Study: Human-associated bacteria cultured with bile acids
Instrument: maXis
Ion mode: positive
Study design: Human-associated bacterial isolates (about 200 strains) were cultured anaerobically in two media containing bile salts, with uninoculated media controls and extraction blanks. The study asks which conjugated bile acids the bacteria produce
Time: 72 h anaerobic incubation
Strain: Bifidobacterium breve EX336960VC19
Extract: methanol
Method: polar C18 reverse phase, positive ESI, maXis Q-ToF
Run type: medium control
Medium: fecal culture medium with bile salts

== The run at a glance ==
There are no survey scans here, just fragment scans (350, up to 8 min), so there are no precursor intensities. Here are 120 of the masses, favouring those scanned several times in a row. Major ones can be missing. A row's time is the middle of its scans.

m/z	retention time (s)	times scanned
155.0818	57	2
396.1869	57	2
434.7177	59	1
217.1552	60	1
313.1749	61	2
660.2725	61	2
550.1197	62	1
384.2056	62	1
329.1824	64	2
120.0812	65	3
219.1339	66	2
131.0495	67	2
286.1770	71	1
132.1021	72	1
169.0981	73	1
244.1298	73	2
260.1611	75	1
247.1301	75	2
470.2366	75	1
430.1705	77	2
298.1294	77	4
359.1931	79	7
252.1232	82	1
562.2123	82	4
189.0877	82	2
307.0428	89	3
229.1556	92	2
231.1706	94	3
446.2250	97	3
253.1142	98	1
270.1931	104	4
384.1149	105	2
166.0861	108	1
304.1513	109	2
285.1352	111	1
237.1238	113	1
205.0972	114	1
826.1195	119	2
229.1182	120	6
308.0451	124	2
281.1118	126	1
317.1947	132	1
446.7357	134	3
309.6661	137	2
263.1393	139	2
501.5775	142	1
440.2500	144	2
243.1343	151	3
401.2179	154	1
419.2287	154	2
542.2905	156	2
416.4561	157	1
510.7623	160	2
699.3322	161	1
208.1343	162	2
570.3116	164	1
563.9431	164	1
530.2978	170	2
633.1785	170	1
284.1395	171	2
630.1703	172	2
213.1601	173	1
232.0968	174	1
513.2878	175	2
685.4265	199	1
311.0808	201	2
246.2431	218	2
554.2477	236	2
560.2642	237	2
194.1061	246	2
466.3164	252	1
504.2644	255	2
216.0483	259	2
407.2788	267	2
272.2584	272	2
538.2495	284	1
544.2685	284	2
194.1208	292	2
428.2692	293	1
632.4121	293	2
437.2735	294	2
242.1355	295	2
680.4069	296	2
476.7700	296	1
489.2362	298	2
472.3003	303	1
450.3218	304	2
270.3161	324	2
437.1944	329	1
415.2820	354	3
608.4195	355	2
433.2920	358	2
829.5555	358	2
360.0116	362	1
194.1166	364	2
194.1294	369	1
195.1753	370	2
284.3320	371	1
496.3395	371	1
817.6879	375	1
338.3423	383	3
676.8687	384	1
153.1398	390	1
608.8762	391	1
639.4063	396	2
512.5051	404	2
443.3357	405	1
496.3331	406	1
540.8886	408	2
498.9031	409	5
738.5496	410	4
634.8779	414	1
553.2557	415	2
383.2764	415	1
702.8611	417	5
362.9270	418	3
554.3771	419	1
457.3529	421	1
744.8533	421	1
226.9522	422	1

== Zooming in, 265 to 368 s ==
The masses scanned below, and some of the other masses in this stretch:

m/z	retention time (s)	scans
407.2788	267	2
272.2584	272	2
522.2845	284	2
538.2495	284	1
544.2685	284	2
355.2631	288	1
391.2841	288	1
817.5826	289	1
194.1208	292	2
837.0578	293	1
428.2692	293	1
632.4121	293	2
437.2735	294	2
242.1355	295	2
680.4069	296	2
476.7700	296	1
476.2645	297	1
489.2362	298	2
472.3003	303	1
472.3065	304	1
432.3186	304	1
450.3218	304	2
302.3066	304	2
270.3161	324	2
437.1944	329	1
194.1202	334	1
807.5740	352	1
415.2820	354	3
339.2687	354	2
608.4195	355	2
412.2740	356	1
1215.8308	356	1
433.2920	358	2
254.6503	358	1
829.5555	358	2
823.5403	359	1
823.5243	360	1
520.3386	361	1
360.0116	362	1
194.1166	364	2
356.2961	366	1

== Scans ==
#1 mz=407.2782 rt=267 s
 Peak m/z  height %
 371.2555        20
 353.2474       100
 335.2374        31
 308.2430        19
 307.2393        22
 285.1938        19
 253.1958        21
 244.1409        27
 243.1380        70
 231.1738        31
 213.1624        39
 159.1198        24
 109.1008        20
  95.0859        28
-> Tentatively 3-alpha-7-beta-12-keto, CC(CCC(=O)O)C1CCC2C3C(O)CC4CC(O)CCC4(C)C3CC(=O)C12C or a related isomer (C24H38O5, [M+H]+). Some main peaks are unassigned, so the spectrum may be mixed.

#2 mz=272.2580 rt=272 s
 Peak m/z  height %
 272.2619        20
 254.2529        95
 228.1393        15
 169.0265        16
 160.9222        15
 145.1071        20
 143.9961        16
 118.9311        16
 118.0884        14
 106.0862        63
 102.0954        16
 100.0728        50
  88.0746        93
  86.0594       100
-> Composition C16H34NO2+; not identified further. Some main peaks are unassigned, so the spectrum may be mixed.

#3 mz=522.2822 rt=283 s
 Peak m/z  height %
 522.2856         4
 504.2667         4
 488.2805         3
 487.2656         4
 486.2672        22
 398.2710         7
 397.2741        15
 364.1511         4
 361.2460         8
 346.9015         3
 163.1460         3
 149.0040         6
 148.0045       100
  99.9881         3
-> Best ion formula, uncertain: C29H41NNaO6+. Some main peaks are unassigned, so the spectrum may be mixed.

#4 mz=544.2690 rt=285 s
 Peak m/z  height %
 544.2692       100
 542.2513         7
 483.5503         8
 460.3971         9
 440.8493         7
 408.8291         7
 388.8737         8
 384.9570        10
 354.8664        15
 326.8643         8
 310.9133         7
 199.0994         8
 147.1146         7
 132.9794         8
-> Best ion formula, uncertain: C31H39NNaO6+. A better scan would help confirm this.

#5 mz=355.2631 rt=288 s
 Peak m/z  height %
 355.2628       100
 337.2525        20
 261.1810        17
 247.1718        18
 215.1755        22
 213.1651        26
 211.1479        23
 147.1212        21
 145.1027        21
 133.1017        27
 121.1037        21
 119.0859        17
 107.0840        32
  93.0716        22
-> Composition C24H35O2+; not identified further.

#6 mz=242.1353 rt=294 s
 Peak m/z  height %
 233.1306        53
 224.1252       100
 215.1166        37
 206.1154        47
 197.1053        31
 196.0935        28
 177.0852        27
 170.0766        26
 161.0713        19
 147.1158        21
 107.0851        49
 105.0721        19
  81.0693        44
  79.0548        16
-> Mass differences fit H2O to 224.1252, C2H6O to 196.0935. Formula: undetermined. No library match.

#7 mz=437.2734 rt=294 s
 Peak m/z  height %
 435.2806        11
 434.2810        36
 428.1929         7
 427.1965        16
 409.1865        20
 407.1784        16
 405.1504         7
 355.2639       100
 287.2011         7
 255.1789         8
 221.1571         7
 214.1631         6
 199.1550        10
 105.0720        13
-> Best ion formula, uncertain: C25H41O4S+. A better scan would help confirm this.

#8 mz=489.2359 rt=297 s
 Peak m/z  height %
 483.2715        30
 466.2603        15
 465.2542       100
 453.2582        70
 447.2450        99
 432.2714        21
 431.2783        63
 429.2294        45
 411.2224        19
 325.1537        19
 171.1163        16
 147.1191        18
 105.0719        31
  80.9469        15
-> Mass differences fit HCl to 453.2582. By mass alone: 171.1163 C13H15+. Formula: undetermined. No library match.

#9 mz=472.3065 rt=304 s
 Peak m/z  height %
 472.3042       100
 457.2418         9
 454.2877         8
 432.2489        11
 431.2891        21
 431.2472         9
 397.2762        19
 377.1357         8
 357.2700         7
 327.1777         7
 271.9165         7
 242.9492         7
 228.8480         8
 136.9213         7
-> Best ion formula, uncertain: C26H43NNaO5+. A better scan would help confirm this.

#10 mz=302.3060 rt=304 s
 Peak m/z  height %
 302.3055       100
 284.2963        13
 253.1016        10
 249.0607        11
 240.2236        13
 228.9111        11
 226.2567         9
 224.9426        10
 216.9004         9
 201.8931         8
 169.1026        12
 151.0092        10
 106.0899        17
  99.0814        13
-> C18H40NO2+; most likely C18H39NO2 as [M+H]+. No structure assigned.

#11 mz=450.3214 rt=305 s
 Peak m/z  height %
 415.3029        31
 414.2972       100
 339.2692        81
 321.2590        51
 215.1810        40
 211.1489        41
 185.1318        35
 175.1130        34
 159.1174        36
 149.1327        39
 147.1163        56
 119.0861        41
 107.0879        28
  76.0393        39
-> Composition C26H44NO5+; not identified further.

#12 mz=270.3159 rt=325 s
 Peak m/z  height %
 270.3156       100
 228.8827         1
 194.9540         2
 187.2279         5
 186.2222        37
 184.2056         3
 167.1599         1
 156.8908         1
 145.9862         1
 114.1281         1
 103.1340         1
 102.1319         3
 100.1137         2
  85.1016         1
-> Composition C18H40N+; not identified further. Likely class: Organonitrogen compounds. A better scan would help confirm this.
Peaks: m/z 184.2056 C12H26N+; m/z 186.2222 C12H28N+; m/z 270.3156 C18H40N+ precursor

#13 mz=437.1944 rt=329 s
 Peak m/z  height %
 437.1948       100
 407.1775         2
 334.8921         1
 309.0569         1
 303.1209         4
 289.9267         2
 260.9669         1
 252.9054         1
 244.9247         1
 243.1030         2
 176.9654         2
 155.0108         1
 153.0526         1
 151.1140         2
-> Best ion formula, uncertain: C24H30NaO6+. A better scan would help confirm this.

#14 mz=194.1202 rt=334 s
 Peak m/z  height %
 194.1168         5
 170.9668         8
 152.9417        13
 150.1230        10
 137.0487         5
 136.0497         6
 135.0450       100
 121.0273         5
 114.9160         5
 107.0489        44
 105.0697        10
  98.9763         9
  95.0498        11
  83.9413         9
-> By mass alone: 95.0498 C6H7O+. Formula: undetermined. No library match.

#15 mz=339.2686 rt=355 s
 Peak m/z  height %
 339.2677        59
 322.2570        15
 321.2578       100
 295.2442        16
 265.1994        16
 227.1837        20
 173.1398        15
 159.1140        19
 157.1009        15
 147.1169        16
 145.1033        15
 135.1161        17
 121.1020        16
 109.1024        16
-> Best ion formula, uncertain: C24H35O+.
Ranked candidates for C24H34O [M+H]+: CC12CCC3C(CCC4CC(=C5C=CC=C5)CCC43C)C1CCC2O, p=0.10; C=C1CC2(CC)C(CCC23OCCC3=C)C2CCC3C=CCCC3C12, p=0.04; CC(=O)C1CCC2C3CCC4CC(=C5C=C5)CCC4(C)C3CCC12C, p=0.03; other, p=0.83
Peaks: m/z 121.1020 C9H13+; m/z 135.1161 C10H15+; m/z 147.1169 C11H15+; m/z 157.1009 C12H13+; m/z 321.2578 C24H33+; m/z 339.2677 C24H35O+ precursor

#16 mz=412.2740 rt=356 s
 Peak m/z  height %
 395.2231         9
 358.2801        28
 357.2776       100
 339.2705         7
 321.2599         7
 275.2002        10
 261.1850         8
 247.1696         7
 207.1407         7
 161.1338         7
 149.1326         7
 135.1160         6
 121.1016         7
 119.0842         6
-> By mass alone: 149.1326 C11H17+, 135.1160 C10H15+, 121.1016 C9H13+. Formula: undetermined. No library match.

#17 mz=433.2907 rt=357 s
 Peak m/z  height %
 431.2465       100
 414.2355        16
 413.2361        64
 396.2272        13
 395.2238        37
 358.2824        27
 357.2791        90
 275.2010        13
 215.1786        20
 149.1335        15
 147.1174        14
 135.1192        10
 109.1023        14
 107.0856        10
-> Best ion formula, uncertain: C24H42NaO5+. Another ion of the same compound would help confirm this. Some main peaks are unassigned, so the spectrum may be mixed.

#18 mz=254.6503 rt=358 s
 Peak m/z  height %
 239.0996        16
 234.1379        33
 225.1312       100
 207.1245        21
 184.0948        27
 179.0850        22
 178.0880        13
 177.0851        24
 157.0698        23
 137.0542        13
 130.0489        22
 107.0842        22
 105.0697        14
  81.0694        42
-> Formula: undetermined. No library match.

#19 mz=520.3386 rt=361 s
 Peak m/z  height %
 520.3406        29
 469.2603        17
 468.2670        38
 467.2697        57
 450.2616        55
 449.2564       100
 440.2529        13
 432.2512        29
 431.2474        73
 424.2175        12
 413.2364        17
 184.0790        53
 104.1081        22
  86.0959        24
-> Composition C26H51NO7P+; not identified further. A better scan would help confirm this.

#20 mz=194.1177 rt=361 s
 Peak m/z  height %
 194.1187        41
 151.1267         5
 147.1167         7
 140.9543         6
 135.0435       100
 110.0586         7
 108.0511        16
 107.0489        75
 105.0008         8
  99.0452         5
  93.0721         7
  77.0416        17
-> Composition C11H16NO2+; not identified further. A better scan would help confirm this.
Peaks: m/z 107.0489 C7H7O+; m/z 135.0435 C8H7O2+; m/z 194.1187 C11H16NO2+ precursor

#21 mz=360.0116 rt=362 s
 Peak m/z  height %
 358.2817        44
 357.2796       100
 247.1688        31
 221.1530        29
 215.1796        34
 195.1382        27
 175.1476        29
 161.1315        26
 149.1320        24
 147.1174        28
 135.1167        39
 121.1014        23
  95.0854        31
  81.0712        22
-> By mass alone: 149.1320 C11H17+, 147.1174 C11H15+, 135.1167 C10H15+, 121.1014 C9H13+, 95.0854 C7H11+. Formula: undetermined. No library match.

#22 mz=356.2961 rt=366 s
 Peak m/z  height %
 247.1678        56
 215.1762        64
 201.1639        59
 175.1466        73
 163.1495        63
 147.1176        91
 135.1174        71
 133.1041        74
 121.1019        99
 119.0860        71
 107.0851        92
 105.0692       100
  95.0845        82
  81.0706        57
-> Best ion formula, uncertain: C24H38NO+. A better scan would help confirm this.
Peaks: m/z 81.0706 C6H9+; m/z 105.0692 C8H9+; m/z 107.0851 C8H11+; m/z 119.0860 C9H11+; m/z 121.1019 C9H13+; m/z 135.1174 C10H15+; m/z 147.1176 C11H15+; m/z 201.1639 C15H21+

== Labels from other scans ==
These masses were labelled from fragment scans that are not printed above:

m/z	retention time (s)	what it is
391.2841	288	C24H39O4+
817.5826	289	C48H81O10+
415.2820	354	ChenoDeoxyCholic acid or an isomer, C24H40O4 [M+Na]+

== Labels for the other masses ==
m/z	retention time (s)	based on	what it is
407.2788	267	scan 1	tentatively 3-alpha-7-beta-12-keto or an isomer, C24H38O5 [M+H]+ (the spectrum may be mixed)
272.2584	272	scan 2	probably C16H34NO2+ (the spectrum may be mixed)
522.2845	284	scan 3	tentatively C29H41NNaO6+ (the spectrum may be mixed)
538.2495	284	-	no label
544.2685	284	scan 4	tentatively C31H39NNaO6+
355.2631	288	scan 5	probably C24H35O2+
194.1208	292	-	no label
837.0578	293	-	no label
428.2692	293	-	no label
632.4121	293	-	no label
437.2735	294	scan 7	tentatively C25H41O4S+
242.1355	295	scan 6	no label
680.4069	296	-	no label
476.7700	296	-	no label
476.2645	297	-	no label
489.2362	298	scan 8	no label
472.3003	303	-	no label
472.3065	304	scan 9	tentatively C26H43NNaO5+
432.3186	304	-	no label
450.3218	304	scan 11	probably C26H44NO5+
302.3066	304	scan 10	probably C18H39NO2 [M+H]+
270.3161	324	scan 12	probably C18H40N+
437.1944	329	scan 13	tentatively C24H30NaO6+
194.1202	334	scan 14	no label
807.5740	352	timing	probably [2M+Na]+ of the molecule that gives 415.2820 (ChenoDeoxyCholic acid or an isomer)
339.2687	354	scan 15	tentatively C24H35O+
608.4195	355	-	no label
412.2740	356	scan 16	no label
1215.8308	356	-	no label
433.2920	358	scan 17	tentatively C24H42NaO5+ (the spectrum may be mixed)
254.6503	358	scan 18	no label
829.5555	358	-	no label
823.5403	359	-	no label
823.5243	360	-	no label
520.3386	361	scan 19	probably C26H51NO7P+
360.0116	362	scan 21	no label
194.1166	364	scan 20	probably C11H16NO2+
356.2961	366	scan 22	tentatively C24H38NO+

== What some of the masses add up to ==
- At 354 s, 2 masses probably come from one molecule, ChenoDeoxyCholic acid or an isomer (C24H40O4): 415.2820 [M+Na]+ and 807.5740 [2M+Na]+.